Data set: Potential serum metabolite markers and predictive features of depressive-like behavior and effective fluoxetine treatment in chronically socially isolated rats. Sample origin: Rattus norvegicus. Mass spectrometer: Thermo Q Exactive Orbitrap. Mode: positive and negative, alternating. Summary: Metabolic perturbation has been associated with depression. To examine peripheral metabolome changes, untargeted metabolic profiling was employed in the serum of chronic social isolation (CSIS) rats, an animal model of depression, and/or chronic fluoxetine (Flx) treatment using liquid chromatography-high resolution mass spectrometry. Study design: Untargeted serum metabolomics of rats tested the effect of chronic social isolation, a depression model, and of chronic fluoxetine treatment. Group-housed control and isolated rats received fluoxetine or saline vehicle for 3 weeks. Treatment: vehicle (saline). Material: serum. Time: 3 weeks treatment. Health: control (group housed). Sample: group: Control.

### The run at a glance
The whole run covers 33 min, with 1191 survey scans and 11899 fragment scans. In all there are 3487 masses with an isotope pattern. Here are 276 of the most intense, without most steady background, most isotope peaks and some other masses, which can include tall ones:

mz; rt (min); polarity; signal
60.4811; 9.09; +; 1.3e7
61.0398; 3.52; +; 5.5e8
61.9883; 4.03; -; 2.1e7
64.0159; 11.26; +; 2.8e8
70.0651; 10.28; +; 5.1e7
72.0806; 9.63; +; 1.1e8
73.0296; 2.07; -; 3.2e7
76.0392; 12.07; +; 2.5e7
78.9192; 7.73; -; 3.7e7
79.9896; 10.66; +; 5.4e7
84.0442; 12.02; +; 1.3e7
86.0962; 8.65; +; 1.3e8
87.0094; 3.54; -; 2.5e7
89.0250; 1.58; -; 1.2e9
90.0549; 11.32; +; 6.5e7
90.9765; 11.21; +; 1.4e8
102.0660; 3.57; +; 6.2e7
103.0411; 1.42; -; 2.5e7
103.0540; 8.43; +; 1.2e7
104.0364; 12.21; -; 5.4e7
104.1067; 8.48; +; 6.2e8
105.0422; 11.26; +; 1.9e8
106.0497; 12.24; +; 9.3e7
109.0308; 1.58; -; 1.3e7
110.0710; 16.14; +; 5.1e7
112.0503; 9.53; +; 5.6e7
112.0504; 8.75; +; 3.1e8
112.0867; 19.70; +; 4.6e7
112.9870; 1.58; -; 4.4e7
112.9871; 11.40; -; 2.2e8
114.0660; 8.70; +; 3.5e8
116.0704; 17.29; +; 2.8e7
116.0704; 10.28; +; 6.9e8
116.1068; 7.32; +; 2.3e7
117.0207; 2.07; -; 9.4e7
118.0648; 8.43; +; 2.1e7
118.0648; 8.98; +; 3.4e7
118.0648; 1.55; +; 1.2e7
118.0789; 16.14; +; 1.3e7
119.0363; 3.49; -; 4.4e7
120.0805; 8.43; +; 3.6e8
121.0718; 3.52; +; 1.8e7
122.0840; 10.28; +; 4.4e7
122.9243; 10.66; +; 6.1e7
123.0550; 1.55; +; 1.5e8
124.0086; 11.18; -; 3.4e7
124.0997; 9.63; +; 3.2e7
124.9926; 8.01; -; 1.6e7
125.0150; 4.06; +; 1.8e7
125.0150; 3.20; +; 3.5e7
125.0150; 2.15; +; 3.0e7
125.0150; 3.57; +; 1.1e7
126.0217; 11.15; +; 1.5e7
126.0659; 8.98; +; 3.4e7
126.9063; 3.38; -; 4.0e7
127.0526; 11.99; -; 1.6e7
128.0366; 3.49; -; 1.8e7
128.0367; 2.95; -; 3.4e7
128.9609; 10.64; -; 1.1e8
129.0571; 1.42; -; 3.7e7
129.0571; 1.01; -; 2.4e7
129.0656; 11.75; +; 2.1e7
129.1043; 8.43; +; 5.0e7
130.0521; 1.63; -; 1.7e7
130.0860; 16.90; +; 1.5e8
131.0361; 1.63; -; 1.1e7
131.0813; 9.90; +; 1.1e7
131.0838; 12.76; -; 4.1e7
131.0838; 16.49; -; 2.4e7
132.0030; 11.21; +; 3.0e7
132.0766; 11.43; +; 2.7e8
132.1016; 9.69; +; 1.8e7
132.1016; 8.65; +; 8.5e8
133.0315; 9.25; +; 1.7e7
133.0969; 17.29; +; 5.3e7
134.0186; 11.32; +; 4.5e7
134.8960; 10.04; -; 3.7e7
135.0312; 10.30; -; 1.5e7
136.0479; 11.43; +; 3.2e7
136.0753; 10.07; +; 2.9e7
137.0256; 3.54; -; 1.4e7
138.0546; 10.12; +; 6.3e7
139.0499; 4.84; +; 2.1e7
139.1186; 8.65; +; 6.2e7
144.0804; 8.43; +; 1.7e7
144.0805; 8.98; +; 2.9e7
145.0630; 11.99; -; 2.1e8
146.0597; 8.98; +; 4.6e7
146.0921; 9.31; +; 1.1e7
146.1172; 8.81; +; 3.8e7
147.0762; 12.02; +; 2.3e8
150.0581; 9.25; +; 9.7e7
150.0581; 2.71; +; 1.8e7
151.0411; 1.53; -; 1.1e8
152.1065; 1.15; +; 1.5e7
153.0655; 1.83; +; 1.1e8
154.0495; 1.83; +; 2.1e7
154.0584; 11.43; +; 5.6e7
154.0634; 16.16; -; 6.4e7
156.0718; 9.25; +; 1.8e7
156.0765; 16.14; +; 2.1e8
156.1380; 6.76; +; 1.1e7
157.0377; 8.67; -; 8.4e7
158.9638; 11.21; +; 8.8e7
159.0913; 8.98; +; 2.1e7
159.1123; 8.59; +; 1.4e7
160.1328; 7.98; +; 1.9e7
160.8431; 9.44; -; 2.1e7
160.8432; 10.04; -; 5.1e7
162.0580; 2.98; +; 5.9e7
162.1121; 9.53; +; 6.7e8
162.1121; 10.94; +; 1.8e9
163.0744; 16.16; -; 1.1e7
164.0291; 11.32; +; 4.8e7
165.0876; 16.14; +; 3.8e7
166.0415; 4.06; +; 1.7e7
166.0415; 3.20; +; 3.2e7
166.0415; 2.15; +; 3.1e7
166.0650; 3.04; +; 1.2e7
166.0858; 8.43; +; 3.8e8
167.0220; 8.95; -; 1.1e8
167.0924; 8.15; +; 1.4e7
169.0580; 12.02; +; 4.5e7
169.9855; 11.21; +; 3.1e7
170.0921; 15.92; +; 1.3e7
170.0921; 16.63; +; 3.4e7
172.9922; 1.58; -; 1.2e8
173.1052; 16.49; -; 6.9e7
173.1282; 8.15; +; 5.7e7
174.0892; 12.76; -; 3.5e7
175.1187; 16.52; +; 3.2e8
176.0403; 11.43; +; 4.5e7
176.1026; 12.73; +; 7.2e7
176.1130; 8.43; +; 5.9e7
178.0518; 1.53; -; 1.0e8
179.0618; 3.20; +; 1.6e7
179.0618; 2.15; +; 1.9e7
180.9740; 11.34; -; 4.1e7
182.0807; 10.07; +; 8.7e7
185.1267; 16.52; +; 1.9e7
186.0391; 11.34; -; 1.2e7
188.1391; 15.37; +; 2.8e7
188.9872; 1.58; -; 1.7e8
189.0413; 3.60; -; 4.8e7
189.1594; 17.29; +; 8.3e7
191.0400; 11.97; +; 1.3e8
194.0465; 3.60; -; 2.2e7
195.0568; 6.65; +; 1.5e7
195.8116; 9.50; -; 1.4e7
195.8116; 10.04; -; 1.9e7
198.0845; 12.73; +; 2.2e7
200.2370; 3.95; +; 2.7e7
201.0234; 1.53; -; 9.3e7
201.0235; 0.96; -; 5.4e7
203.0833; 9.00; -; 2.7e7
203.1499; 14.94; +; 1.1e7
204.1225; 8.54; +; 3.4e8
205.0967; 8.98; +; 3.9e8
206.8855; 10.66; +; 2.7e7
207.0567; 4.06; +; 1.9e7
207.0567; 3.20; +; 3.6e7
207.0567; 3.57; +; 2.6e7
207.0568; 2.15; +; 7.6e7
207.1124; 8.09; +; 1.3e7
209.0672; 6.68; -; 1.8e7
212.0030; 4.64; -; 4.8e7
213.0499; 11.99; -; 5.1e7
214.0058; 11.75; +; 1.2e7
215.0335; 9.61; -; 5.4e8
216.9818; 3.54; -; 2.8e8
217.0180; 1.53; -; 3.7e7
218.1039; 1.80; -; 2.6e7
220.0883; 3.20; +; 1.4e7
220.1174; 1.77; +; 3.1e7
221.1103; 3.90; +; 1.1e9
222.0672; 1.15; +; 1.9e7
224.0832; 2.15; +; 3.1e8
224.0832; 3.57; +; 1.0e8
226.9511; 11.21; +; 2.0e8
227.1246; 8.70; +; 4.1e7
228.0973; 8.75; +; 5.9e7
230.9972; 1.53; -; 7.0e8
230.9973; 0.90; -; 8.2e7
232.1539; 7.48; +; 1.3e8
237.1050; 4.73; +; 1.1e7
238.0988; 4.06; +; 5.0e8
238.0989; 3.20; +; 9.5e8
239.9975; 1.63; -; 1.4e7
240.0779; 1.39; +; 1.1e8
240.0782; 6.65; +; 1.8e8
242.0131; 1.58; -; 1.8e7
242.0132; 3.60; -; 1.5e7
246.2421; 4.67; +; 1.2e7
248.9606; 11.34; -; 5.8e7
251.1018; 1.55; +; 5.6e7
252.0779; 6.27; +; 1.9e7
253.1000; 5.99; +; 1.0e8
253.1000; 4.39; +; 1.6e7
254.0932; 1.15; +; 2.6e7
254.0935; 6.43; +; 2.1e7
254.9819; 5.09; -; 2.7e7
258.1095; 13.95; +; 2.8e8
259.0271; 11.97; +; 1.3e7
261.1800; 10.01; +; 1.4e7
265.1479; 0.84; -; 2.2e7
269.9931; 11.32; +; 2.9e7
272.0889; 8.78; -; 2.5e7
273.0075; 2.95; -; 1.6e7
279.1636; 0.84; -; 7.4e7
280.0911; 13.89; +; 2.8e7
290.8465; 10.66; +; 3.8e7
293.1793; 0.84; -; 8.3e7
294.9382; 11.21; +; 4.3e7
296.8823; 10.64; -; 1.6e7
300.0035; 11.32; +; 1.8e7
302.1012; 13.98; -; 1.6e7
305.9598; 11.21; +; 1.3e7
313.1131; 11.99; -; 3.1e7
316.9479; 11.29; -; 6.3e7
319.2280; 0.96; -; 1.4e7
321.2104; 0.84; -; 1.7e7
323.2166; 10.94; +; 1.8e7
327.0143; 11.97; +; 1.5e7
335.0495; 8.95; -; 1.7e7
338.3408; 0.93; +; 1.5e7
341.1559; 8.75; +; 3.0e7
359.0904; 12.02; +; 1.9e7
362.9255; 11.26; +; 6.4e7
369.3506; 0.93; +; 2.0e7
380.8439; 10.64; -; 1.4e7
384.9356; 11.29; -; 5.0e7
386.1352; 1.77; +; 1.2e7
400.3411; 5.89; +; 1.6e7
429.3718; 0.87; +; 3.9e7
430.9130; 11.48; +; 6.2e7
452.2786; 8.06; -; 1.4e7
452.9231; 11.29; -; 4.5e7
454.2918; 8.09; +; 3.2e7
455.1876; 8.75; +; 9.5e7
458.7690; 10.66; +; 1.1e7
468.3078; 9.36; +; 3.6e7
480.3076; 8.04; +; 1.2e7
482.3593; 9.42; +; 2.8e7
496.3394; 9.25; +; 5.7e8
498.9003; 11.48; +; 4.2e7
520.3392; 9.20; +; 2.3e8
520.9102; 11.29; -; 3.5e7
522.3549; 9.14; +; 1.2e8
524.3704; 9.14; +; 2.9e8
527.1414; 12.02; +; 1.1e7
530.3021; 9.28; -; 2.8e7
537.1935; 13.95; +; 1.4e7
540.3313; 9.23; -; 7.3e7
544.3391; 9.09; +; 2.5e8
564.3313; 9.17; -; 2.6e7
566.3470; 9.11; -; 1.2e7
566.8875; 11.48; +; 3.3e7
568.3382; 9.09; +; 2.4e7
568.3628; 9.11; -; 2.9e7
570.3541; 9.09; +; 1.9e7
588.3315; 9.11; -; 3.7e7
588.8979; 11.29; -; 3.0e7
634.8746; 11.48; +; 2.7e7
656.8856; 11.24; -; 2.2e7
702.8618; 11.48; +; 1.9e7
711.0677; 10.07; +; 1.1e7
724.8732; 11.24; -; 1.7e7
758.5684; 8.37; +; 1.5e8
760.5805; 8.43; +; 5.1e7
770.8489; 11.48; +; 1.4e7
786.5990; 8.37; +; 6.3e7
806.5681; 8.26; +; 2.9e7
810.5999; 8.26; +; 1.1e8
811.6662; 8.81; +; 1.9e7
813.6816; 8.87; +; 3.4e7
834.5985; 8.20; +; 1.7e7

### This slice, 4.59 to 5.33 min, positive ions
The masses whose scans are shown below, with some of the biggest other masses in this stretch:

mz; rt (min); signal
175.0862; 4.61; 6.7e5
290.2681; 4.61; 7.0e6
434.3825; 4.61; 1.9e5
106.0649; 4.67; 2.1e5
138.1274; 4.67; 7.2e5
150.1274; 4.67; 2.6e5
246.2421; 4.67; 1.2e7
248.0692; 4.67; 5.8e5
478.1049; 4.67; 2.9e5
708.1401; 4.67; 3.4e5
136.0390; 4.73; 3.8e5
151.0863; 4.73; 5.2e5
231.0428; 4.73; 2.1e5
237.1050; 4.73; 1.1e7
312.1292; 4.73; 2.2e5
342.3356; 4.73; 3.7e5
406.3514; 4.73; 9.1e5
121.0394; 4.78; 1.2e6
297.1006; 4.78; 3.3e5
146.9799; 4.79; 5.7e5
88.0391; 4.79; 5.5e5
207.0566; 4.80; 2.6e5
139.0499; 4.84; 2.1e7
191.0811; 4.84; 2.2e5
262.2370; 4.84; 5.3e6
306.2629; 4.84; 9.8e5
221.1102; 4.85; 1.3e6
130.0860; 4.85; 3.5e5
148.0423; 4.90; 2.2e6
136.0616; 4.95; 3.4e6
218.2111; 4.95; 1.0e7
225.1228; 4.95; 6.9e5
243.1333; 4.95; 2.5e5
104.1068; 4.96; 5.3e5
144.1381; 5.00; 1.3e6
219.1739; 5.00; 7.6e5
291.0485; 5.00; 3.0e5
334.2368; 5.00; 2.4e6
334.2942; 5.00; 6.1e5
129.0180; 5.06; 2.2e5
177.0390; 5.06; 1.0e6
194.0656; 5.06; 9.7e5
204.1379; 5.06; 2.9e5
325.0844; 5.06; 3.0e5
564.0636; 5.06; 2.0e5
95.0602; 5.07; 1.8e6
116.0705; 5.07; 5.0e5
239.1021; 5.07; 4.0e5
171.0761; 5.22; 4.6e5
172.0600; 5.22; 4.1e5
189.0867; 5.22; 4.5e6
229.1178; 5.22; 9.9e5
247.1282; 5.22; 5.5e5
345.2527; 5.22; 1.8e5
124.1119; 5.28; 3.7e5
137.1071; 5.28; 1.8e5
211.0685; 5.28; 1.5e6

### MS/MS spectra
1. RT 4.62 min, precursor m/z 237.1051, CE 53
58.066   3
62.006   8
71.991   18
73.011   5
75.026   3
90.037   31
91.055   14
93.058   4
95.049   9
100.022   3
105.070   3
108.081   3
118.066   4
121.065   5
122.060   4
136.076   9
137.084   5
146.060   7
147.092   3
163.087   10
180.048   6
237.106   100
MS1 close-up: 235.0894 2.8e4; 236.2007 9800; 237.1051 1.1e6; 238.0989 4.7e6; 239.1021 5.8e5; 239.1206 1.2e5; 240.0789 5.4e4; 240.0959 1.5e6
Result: [M+H]+ of C12H16N2OS; a weak lead is 4-(5,6-dihydro-4H-1,3-thiazin-2-ylamino)-3,5-dimethylphenol, Cc1cc(O)cc(C)c1NC1=NCCCS1 or something close to it. Confidence 0.52.
Structure candidates for C12H16N2OS [M+H]+, most likely first:
  4-(5,6-dihydro-4H-1,3-thiazin-2-ylamino)-3,5-dimethylphenol, Cc1cc(O)cc(C)c1NC1=NCCCS1: 41%
  3-(5,6-dihydro-4H-1,3-thiazin-2-ylamino)-2,4-dimethylphenol, Cc1ccc(O)c(C)c1NC1=NCCCS1: 14%
  not listed: 45%
Peak assignments:
  m/z 58.066 C3H8N+
  m/z 62.006 CH4NS+
  m/z 71.991 C2H2NS+
  m/z 73.011 C3H5S+
  m/z 75.026 C3H7S+
  m/z 90.037 C3H8NS+
  m/z 91.055 C7H7+
  m/z 95.049 C6H7O+
  m/z 100.022 C4H6NS+
  m/z 105.070 C8H9+
  m/z 108.081 C7H10N+
  m/z 118.066 C8H8N+
  m/z 121.065 C8H9O+
  m/z 122.060 C7H8NO+
  m/z 136.076 C8H10NO+
  m/z 137.084 C8H11NO+•
  m/z 146.060 C9H8NO+
  m/z 147.092 C9H11N2+
  m/z 163.087 C9H11N2O+
  m/z 180.048 C9H10NOS+
  m/z 237.106 C12H17N2OS+ precursor

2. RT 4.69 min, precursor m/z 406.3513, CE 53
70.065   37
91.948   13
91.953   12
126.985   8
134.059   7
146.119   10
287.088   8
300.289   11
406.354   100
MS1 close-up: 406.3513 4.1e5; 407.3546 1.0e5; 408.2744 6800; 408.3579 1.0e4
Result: Tentative composition C22H48NO5+. A better scan would help confirm this. Confidence 0.73.
Structure candidates for C22H47NO5 [M+H]+, most likely first:
  CCCCCCCCCCCCN(CCOCCO)CCOCCOCCO: 17%
  2-amino-12,16-dimethylicosane-3,5,10,14,15-pentol, CCCCC(C)C(O)C(O)CC(C)CC(O)CCCCC(O)CC(O)C(C)N: 6%
  not listed: 77%
Peak assignments:
  m/z 70.065 C4H8N+
  m/z 146.119 C7H16NO2+
  m/z 406.354 C22H48NO5+ precursor

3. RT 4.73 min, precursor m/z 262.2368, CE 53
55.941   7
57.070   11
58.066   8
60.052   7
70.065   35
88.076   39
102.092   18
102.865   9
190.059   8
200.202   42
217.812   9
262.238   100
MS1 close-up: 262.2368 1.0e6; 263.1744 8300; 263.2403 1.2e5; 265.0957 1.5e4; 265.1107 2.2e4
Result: Tentatively 2-[2-(2-hydroxyethoxy)ethyl-octylamino]ethanol, CCCCCCCCN(CCO)CCOCCO (C14H31NO3, [M+H]+). Confidence 0.66. Likely class: Organonitrogen compounds.
Structure candidates for C14H31NO3 [M+H]+, most likely first:
  2-[2-(2-hydroxyethoxy)ethyl-octylamino]ethanol, CCCCCCCCN(CCO)CCOCCO: 66%
  not listed: 34%
Peak assignments:
  m/z 57.070 C4H9+
  m/z 58.066 C3H8N+
  m/z 70.065 C4H8N+
  m/z 88.076 C4H10NO+
  m/z 102.092 C5H12NO+
  m/z 200.202 C12H26NO+
  m/z 262.238 C14H32NO3+ precursor

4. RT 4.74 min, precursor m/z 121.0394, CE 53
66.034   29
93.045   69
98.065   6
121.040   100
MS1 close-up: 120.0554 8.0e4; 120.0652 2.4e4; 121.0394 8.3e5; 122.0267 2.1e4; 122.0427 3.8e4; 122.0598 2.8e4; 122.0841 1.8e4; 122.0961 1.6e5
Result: Likely formula C6H4N2O ([M+H]+, ion C6H5N2O+). Confidence 0.88.
Peak assignments:
  m/z 66.034 C4H4N+
  m/z 93.045 C5H5N2+
  m/z 121.040 C6H5N2O+ precursor

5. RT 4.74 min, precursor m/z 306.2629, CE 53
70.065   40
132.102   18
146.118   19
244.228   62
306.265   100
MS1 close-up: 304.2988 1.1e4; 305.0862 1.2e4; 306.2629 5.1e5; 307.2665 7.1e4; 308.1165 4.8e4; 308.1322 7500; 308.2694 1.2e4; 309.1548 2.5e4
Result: Likely formula C16H35NO4 ([M+H]+, ion C16H36NO4+). A better scan would help confirm this. Confidence 0.89.
Structure candidates for C16H35NO4 [M+H]+, most likely first:
  2-[2-[2-(2-hydroxyethoxy)ethyl-octylamino]ethoxy]ethanol, CCCCCCCCN(CCOCCO)CCOCCO: 39%
  not listed: 61%
Peak assignments:
  m/z 70.065 C4H8N+
  m/z 132.102 C6H14NO2+
  m/z 146.118 C7H16NO2+
  m/z 244.228 C14H30NO2+
  m/z 306.265 C16H36NO4+ precursor

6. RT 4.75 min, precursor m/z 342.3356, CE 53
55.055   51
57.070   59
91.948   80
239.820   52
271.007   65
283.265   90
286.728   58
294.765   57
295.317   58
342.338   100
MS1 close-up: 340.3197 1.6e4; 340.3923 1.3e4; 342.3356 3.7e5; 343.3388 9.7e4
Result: Ion formula C21H44NO2+; adduct and structure open. A better scan would help confirm this. Some main peaks are unassigned, so the spectrum may be mixed.

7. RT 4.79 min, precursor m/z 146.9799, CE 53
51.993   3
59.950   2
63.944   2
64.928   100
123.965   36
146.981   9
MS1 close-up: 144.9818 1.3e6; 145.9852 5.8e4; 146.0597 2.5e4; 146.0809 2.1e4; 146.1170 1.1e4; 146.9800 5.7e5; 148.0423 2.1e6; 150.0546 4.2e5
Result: Likely inorganic or metal-containing ion. Confidence 0.65.

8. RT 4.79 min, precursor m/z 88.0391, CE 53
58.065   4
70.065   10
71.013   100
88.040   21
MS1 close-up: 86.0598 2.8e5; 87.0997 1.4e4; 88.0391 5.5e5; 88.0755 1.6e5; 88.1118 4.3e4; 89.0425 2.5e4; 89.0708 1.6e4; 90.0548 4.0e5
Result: Ion formula C3H6NO2+; adduct and structure open. Confidence 1.00.
Peak assignments:
  m/z 71.013 C3H3O2+
  m/z 88.040 C3H6NO2+ precursor

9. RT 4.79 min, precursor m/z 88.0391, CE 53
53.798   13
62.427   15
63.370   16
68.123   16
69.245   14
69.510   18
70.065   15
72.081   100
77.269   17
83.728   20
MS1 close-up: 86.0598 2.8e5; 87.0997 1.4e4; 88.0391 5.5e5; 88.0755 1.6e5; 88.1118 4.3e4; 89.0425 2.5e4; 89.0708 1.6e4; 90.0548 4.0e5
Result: Tentative composition C3H6NO2+. Some main peaks are unassigned, so the spectrum may be mixed.

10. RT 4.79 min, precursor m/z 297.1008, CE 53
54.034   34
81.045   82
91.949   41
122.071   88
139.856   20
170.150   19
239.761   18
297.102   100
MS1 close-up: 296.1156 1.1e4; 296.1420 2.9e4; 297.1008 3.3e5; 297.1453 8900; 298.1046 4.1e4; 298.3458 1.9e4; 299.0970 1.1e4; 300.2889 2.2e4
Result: Tentative composition C12H17N4O3S+. Confidence 0.71.
Structure candidates for C12H16N4O3S [M+H]+, most likely first:
  Cc1ncc(Cn2c(C)c(C(O)CO)sc2=O)c(N)n1 (in silico): 13%
  not listed: 87%
Peak assignments:
  m/z 54.034 C3H4N+
  m/z 81.045 C4H5N2+
  m/z 122.071 C6H8N3+
  m/z 297.102 C12H17N4O3S+ precursor

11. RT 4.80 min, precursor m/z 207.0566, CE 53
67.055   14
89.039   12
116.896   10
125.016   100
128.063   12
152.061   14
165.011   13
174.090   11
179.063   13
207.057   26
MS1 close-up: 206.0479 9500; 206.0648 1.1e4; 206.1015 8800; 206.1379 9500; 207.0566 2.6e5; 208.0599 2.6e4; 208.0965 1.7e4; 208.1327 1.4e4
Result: Ion formula C12H12ClO+; adduct and structure open. Confidence 0.96.
Peak assignments:
  m/z 67.055 C5H7+
  m/z 89.039 C7H5+
  m/z 125.016 C7H6Cl+
  m/z 128.063 C10H8+•
  m/z 165.011 C9H6ClO+
  m/z 179.063 C11H12Cl+
  m/z 207.057 C12H12ClO+ precursor

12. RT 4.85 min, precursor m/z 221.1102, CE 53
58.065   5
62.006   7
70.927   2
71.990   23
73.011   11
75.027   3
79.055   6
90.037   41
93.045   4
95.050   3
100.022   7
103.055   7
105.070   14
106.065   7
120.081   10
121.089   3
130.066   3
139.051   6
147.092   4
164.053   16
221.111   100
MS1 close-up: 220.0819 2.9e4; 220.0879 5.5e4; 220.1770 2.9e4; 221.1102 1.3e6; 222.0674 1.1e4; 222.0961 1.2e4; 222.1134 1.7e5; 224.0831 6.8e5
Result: [M+H]+, C12H16N2S, Cc1cccc(C)c1NC1=NCCCS1, Xylazine [level 2] Isomers are not excluded.
Peak assignments:
  m/z 58.065 C3H8N+
  m/z 62.006 CH4NS+
  m/z 71.990 C2H2NS+
  m/z 73.011 C3H5S+
  m/z 75.027 C3H7S+
  m/z 90.037 C3H8NS+
  m/z 100.022 C4H6NS+ from *C1=NCCCS1
  m/z 103.055 C8H7+
  m/z 105.070 C8H9+ from *c1c(C)cccc1C
  m/z 106.065 C7H8N+
  m/z 120.081 C8H10N+ from *Nc1c(C)cccc1C
  m/z 130.066 C9H8N+
  m/z 147.092 C9H11N2+
  m/z 164.053 C9H10NS+
  m/z 221.111 C12H17N2S+ precursor

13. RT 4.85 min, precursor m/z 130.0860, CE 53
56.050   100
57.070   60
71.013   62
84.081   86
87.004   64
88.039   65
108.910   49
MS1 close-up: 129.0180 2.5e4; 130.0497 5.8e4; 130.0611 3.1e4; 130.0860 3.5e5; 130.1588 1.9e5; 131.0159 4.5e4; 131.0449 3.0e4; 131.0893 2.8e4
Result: Likely formula C6H11NO2 ([M+H]+, ion C6H12NO2+). Confidence 0.93. Likely class: Carboxylic acids and derivatives.
Structure candidates for C6H11NO2 [M+H]+, most likely first:
  Pipecolic acid, O=C(O)C1CCCCN1: 16%
  2-iminohexanoic acid, CCCCC(=N)C(=O)O: 4%
  not listed: 80%
Peak assignments:
  m/z 56.050 C3H6N+
  m/z 57.070 C4H9+
  m/z 71.013 C3H3O2+
  m/z 84.081 C5H10N+
  m/z 88.039 C3H6NO2+

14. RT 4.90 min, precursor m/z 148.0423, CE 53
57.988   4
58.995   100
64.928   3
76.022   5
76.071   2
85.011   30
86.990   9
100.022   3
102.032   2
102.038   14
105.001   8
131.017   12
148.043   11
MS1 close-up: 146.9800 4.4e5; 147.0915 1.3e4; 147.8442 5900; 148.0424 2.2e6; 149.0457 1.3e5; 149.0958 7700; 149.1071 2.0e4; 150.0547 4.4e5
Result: Ion formula C5H10NO2S+; adduct and structure open. Confidence 1.00. Likely class: Carboxylic acids and derivatives.
Peak assignments:
  m/z 58.995 C2H3S+
  m/z 76.022 C2H6NS+
  m/z 85.011 C4H5S+
  m/z 86.990 C3H3OS+
  m/z 102.038 C4H8NS+
  m/z 105.001 C3H5O2S+
  m/z 131.017 C5H7O2S+
  m/z 148.043 C5H10NO2S+ precursor

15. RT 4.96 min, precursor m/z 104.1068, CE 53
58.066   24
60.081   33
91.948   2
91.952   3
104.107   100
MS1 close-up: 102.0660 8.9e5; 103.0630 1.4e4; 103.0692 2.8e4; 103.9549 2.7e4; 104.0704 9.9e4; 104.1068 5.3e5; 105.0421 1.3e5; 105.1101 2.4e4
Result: Ion formula C5H14NO+; adduct and structure open. Confidence 1.00. Likely class: Organonitrogen compounds.
Peak assignments:
  m/z 58.066 C3H8N+
  m/z 60.081 C3H10N+
  m/z 104.107 C5H14NO+ precursor

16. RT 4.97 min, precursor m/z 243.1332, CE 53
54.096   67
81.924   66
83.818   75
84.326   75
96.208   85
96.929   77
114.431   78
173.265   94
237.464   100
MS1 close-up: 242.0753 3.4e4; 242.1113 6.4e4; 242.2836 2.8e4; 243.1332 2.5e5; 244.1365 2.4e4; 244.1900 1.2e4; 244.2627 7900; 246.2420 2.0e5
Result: Tentative composition C11H19N2O4+. This ion alone may not settle the call. Some main peaks are unassigned, so the spectrum may be mixed.

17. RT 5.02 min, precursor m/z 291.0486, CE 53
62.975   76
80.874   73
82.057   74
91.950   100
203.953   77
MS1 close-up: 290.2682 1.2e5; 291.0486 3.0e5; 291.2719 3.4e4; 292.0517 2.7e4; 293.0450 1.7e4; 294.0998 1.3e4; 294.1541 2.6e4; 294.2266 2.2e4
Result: Likely inorganic or metal-containing ion. Confidence 0.65.

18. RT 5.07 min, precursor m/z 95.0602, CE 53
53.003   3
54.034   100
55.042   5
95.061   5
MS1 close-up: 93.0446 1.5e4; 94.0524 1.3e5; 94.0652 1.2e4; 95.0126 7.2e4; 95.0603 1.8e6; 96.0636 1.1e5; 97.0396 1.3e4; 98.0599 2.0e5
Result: Ion formula C5H7N2+; adduct and structure open. May be an in-source fragment. Confidence 0.98.
Peak assignments:
  m/z 54.034 C3H4N+
  m/z 95.061 C5H7N2+ precursor

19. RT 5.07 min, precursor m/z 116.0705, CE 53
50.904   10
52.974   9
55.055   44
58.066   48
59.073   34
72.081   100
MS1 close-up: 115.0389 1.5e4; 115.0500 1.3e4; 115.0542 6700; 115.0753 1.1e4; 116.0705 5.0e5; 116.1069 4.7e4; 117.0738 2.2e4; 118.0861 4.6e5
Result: Ion formula C5H10NO2+; adduct and structure open. Confidence 1.00.
Peak assignments:
  m/z 55.055 C4H7+
  m/z 58.066 C3H8N+
  m/z 72.081 C4H10N+

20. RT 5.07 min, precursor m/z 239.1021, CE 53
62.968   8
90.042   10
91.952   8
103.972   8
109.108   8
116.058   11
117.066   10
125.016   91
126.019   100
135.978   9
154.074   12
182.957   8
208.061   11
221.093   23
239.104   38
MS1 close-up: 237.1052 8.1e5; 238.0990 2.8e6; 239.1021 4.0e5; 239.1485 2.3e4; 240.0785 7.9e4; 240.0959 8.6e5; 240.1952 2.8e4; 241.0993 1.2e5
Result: Ion formula C13H17ClNO+; adduct and structure open. The selected precursor is its M+1 isotope peak.

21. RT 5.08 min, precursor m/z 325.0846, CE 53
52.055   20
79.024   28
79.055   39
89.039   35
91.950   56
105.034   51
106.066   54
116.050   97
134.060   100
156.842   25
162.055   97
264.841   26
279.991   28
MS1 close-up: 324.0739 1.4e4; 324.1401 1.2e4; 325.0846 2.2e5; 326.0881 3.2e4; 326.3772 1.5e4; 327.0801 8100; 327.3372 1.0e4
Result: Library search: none. Tentative formulas, best first: C14H17N2O5S+ 0.72; C17H14ClN4O+ 0.28. Top candidate: [M+H]+ of C14H16N2O5S. Under C14H17N2O5S+: assigned product ions: 162.055 C9H8NO2+, 134.060 C8H8NO+, 116.050 C8H6N+, 106.066 C7H8N+, 105.034 C7H5O+, 89.039 C7H5+, 79.055 C6H7+.

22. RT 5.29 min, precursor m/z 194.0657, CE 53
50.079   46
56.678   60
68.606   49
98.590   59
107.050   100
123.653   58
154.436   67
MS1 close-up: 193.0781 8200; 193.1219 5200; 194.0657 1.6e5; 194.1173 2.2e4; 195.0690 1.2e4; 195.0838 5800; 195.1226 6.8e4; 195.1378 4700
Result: Ion formula C6H12NO6+; adduct and structure open. This ion alone may not settle the call. Some main peaks are unassigned, so the spectrum may be mixed.

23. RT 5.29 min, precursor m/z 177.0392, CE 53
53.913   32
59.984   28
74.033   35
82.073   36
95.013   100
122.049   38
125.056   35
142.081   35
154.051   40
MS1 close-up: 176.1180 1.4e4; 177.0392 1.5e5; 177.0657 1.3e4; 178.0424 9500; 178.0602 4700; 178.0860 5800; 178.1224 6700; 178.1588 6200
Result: Likely formula C6H8O6 ([M+H]+, ion C6H9O6+). Some main peaks are unassigned, so the spectrum may be mixed.

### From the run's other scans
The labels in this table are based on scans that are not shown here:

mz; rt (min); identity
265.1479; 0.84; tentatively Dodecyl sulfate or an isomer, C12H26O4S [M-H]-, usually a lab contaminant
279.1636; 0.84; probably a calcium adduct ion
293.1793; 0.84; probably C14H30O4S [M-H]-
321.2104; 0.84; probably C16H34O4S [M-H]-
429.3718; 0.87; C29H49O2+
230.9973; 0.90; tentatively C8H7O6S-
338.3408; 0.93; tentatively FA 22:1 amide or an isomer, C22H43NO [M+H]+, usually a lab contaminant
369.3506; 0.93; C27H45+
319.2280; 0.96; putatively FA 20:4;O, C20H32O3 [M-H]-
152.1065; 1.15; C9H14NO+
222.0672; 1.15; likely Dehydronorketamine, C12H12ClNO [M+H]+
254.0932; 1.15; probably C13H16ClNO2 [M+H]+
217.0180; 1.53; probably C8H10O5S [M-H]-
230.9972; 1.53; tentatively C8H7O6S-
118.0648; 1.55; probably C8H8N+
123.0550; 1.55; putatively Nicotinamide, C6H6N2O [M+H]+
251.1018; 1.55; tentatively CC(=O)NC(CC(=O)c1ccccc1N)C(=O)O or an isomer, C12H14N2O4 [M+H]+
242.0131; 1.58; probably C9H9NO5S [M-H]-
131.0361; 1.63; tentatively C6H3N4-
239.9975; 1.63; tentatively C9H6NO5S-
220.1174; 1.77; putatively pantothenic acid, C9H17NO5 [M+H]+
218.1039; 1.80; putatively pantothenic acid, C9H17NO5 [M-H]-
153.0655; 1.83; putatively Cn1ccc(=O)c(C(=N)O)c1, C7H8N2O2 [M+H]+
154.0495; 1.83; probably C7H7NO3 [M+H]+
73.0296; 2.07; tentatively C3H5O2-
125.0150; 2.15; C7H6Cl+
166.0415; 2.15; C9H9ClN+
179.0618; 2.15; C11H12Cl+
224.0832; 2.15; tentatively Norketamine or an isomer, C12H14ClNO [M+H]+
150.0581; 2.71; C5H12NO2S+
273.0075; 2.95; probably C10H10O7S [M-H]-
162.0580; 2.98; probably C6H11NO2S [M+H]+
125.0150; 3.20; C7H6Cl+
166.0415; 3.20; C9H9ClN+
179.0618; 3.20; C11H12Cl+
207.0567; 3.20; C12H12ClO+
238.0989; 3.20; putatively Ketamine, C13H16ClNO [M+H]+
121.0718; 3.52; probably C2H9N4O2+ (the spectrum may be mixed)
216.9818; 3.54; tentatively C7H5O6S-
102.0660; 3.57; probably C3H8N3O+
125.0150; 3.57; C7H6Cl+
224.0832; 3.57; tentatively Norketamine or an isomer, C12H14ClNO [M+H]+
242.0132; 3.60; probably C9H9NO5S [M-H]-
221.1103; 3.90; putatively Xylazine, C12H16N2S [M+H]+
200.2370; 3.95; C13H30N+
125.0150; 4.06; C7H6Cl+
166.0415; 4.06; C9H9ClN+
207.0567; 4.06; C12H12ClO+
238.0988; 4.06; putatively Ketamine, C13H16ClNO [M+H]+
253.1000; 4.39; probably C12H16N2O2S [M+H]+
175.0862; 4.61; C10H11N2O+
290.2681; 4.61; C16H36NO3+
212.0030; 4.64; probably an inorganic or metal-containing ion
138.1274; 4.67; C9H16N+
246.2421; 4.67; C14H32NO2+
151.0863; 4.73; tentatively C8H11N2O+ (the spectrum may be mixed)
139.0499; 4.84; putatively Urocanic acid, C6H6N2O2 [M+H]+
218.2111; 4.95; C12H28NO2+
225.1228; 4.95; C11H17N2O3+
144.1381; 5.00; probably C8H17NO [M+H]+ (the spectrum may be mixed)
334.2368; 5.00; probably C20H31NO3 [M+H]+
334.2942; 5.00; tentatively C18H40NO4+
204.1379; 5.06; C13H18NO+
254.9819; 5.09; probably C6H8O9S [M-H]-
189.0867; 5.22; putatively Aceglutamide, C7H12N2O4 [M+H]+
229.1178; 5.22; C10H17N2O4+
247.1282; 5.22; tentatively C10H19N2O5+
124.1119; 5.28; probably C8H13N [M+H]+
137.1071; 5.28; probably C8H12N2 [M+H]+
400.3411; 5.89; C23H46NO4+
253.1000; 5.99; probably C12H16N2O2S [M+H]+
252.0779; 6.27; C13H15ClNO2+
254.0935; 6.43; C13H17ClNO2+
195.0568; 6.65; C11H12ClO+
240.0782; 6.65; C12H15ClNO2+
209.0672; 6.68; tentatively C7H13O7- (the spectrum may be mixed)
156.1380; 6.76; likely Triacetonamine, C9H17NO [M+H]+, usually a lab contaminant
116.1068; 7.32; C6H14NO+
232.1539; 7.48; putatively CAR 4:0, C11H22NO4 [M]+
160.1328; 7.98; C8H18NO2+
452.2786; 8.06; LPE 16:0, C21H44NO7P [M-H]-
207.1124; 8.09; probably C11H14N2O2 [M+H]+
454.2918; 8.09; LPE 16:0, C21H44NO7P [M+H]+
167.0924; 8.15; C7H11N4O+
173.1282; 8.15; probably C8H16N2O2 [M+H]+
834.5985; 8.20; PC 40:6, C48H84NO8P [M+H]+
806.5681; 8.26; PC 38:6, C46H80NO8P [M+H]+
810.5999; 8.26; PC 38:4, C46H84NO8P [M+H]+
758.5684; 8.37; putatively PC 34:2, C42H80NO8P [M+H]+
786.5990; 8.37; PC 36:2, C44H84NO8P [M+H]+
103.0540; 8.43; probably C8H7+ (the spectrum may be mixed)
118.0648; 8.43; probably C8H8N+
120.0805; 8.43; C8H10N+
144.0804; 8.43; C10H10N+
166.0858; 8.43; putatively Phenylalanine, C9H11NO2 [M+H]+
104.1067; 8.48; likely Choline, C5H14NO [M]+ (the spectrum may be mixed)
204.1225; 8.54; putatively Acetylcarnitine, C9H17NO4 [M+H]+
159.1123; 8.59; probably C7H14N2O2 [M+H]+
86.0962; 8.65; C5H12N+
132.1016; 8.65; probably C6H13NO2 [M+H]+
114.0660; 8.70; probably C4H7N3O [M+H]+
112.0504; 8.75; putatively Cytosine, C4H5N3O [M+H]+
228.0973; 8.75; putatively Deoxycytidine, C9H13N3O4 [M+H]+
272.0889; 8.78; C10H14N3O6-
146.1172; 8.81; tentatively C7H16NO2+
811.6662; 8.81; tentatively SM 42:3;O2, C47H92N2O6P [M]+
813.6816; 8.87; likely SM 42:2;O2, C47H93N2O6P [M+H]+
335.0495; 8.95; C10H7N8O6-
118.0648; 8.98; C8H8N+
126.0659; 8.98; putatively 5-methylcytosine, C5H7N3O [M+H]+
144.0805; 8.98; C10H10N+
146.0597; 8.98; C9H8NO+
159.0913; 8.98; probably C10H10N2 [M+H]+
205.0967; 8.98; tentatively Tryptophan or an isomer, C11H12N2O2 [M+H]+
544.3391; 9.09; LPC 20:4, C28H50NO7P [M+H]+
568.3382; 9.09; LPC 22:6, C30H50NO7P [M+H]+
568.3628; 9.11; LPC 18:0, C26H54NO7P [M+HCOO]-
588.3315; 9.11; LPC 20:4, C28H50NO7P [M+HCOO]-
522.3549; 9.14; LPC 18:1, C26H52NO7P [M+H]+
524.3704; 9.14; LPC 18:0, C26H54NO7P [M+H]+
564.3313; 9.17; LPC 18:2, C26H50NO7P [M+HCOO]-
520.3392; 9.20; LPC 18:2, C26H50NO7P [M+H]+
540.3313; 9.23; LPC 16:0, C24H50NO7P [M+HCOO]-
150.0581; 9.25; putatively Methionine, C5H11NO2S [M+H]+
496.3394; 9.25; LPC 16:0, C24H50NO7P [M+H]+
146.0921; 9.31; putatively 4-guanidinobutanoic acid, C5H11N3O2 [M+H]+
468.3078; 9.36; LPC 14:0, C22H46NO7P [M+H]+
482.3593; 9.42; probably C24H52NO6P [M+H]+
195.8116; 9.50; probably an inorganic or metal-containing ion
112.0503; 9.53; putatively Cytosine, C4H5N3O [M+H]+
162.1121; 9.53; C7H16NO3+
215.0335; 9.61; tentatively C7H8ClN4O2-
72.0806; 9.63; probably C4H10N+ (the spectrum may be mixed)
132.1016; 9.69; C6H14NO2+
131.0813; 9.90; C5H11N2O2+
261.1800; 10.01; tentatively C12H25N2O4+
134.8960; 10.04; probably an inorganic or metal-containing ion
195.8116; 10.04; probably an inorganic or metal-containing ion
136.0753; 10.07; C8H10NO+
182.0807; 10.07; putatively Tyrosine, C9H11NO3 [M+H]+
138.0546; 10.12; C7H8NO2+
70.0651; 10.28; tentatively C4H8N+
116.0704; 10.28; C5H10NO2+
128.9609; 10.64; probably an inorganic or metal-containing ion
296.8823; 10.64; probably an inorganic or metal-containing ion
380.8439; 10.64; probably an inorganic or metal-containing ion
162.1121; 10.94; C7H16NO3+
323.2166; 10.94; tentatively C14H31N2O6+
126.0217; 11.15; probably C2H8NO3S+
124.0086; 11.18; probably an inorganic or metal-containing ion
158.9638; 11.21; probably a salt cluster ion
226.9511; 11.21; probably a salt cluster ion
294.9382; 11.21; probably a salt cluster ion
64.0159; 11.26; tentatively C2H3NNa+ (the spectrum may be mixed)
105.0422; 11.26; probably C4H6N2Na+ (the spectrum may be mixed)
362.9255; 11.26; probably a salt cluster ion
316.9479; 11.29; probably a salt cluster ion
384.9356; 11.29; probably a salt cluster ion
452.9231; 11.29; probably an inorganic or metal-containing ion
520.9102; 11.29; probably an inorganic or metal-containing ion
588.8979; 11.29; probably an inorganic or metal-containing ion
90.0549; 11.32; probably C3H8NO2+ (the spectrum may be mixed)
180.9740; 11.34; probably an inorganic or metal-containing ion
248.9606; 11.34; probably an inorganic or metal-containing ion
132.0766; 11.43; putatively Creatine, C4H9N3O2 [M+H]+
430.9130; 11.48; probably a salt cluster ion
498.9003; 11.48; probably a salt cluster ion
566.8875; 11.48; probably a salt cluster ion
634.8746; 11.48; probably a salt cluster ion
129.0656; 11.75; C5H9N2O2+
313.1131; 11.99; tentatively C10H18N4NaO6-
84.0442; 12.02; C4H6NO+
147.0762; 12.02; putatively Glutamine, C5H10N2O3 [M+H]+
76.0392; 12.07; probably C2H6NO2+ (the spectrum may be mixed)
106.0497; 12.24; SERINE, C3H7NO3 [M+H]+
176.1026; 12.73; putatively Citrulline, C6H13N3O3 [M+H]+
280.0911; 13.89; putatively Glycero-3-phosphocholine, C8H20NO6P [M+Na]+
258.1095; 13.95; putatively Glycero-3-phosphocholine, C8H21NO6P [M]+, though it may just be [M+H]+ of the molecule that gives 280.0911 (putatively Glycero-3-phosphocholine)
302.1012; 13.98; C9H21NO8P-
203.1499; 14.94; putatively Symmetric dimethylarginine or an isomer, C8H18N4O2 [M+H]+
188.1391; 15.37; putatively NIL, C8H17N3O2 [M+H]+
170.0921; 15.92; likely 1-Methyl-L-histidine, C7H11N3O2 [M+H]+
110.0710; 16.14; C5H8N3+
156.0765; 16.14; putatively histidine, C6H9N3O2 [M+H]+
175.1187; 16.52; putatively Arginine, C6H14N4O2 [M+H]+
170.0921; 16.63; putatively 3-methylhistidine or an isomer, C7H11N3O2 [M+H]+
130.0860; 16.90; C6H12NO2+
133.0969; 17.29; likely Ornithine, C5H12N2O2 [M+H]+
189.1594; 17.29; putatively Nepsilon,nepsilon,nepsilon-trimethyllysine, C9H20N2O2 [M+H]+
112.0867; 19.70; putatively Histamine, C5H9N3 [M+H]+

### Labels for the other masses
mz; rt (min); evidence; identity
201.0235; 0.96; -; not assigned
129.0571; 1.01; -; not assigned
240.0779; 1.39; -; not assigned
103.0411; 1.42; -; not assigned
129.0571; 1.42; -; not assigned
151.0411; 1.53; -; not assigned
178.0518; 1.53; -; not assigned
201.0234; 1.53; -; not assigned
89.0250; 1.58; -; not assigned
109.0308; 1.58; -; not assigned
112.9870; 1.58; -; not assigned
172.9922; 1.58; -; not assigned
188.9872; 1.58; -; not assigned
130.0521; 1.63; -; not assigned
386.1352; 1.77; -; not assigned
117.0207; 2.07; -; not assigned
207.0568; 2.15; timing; probably [M+H-NH3]+ of the molecule that gives 224.0832 (tentatively Norketamine or an isomer)
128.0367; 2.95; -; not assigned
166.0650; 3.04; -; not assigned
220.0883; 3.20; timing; probably [M+H-H2O]+ of the molecule that gives 238.0989 (putatively Ketamine)
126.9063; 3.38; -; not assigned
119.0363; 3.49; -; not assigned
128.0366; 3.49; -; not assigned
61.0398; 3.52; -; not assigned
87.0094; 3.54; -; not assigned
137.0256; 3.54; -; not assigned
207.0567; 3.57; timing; probably [M+H-NH3]+ of the molecule that gives 224.0832 (tentatively Norketamine or an isomer)
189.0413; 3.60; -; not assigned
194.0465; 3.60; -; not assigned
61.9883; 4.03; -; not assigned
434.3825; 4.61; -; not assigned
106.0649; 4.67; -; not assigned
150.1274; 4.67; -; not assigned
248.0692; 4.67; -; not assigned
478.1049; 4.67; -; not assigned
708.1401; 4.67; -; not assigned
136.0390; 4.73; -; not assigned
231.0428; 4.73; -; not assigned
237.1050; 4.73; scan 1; tentatively 4-(5,6-dihydro-4H-1,3-thiazin-2-ylamino)-3,5-dimethylphenol or an isomer, C12H16N2OS [M+H]+
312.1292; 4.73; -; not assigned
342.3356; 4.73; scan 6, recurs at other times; probably C21H44NO2+ (the spectrum may be mixed) (perhaps background, or a peak's tail)
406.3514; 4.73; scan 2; tentatively C22H48NO5+
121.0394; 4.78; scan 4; probably C6H4N2O [M+H]+
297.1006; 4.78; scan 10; tentatively C12H17N4O3S+
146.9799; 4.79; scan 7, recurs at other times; probably an inorganic or metal-containing ion (perhaps background, or a peak's tail)
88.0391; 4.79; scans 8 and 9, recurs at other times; C3H6NO2+ (perhaps background, or a peak's tail)
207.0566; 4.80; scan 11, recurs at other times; C12H12ClO+ (perhaps background, or a peak's tail)
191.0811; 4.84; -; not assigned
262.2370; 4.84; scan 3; tentatively 2-[2-(2-hydroxyethoxy)ethyl-octylamino]ethanol, C14H31NO3 [M+H]+, usually a lab contaminant
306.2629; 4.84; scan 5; probably C16H35NO4 [M+H]+
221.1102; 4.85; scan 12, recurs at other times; putatively Xylazine, C12H16N2S [M+H]+ (perhaps background, or a peak's tail)
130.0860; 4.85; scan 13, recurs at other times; probably C6H11NO2 [M+H]+ (perhaps background, or a peak's tail)
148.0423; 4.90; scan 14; C5H10NO2S+
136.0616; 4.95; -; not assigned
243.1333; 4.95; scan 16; tentatively C11H19N2O4+ (the spectrum may be mixed)
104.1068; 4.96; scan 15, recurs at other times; C5H14NO+ (perhaps background, or a peak's tail)
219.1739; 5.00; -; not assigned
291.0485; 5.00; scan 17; probably an inorganic or metal-containing ion
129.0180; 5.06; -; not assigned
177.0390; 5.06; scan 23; probably C6H8O6 [M+H]+ (the spectrum may be mixed)
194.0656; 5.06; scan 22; probably C6H12NO6+ (the spectrum may be mixed)
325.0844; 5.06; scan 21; not assigned
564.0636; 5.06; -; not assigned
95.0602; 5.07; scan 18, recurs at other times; C5H7N2+ (perhaps background, or a peak's tail)
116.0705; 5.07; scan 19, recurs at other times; C5H10NO2+ (perhaps background, or a peak's tail)
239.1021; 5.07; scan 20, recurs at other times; perhaps an isotope peak of C13H17ClNO+ (perhaps background, or a peak's tail)
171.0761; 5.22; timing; probably [M+H-H2O]+ of the molecule that gives 189.0867 (putatively Aceglutamide)
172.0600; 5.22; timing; probably [M+H-NH3]+ of the molecule that gives 189.0867 (putatively Aceglutamide)
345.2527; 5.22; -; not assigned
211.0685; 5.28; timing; probably [M+Na]+ of the molecule that gives 189.0867 (putatively Aceglutamide)
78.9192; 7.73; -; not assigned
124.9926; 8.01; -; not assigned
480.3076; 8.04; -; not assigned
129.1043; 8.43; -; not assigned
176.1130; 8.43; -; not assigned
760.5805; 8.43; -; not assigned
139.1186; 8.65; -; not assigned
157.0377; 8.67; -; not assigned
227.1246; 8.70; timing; probably [2M+H]+ of the molecule that gives 114.0660 (C4H7N3O)
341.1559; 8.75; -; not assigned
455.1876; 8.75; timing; probably [2M+H]+ of the molecule that gives 228.0973 (putatively Deoxycytidine)
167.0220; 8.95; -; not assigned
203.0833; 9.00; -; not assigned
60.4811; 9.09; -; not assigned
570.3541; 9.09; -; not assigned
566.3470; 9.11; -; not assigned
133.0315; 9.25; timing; probably [M+H-NH3]+ of the molecule that gives 150.0581 (putatively Methionine)
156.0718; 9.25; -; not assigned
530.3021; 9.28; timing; probably [M+Cl]- of the molecule that gives 540.3313 (LPC 16:0)
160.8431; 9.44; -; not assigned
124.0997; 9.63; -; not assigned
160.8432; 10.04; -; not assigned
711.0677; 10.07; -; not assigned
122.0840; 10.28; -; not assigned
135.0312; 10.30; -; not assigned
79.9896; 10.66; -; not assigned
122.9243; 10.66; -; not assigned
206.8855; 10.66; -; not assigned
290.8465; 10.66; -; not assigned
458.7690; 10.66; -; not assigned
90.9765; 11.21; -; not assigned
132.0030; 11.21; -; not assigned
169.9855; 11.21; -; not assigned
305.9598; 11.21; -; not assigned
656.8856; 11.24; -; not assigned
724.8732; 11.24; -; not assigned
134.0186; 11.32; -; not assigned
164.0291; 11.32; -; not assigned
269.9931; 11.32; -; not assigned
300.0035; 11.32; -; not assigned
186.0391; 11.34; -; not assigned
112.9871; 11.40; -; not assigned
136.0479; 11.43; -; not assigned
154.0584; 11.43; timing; probably [M+Na]+ of the molecule that gives 132.0766 (putatively Creatine)
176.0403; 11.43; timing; probably [M+2Na-H]+ of the molecule that gives 132.0766 (putatively Creatine)
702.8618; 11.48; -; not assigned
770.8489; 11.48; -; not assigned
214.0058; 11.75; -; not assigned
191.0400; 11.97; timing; probably [M+2Na-H]+ of the molecule that gives 147.0762 (putatively Glutamine)
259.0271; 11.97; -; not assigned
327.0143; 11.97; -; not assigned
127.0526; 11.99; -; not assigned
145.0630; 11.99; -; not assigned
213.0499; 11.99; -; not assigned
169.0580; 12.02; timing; probably [M+Na]+ of the molecule that gives 147.0762 (putatively Glutamine)
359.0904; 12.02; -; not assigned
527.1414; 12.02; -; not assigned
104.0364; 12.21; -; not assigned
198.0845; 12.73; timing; probably [M+Na]+ of the molecule that gives 176.1026 (putatively Citrulline)
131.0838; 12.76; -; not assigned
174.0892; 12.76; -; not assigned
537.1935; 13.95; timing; probably [2M+Na]+ of the molecule that gives 280.0911 (putatively Glycero-3-phosphocholine)
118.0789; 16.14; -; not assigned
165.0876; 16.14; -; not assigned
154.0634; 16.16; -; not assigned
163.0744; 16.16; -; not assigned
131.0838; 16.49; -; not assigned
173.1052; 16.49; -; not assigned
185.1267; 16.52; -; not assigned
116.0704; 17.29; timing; probably [M+H-NH3]+ of the molecule that gives 133.0969 (likely Ornithine)

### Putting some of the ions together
- At 2.15 min, 2 masses probably come from one molecule, tentatively Norketamine or an isomer (C12H14ClNO): 224.0832 [M+H]+ and 207.0568 [M+H-NH3]+.
- At 3.20 min, 2 masses probably come from one molecule, putatively Ketamine (C13H16ClNO): 238.0989 [M+H]+ and 220.0883 [M+H-H2O]+.
- At 3.57 min, 2 masses probably come from one molecule, tentatively Norketamine or an isomer (C12H14ClNO): 224.0832 [M+H]+ and 207.0567 [M+H-NH3]+.
- At 5.22 min, 4 masses probably come from one molecule, putatively Aceglutamide (C7H12N2O4): 189.0867 [M+H]+, 211.0685 [M+Na]+, 171.0761 [M+H-H2O]+ and 172.0600 [M+H-NH3]+.
- At 8.70 min, 2 masses probably come from one molecule, C4H7N3O: 114.0660 [M+H]+ and 227.1246 [2M+H]+.
- At 8.75 min, 2 masses probably come from one molecule, putatively Deoxycytidine (C9H13N3O4): 228.0973 [M+H]+ and 455.1876 [2M+H]+.
- At 9.23 min, 2 masses probably come from one molecule, LPC 16:0 (C24H50NO7P): 540.3313 [M+HCOO]- and 530.3021 [M+Cl]-.
- At 9.25 min, 2 masses probably come from one molecule, putatively Methionine (C5H11NO2S): 150.0581 [M+H]+ and 133.0315 [M+H-NH3]+.
- At 11.43 min, 3 masses probably come from one molecule, putatively Creatine (C4H9N3O2): 132.0766 [M+H]+, 154.0584 [M+Na]+ and 176.0403 [M+2Na-H]+.
- At 12.02 min, 3 masses probably come from one molecule, putatively Glutamine (C5H10N2O3): 147.0762 [M+H]+, 169.0580 [M+Na]+ and 191.0400 [M+2Na-H]+.
- At 12.73 min, 2 masses probably come from one molecule, putatively Citrulline (C6H13N3O3): 176.1026 [M+H]+ and 198.0845 [M+Na]+.
- At 13.89 min, 2 masses probably come from one molecule, putatively Glycero-3-phosphocholine (C8H20NO6P): 280.0911 [M+Na]+ and 537.1935 [2M+Na]+.
- At 17.29 min, 2 masses probably come from one molecule, likely Ornithine (C5H12N2O2): 133.0969 [M+H]+ and 116.0704 [M+H-NH3]+.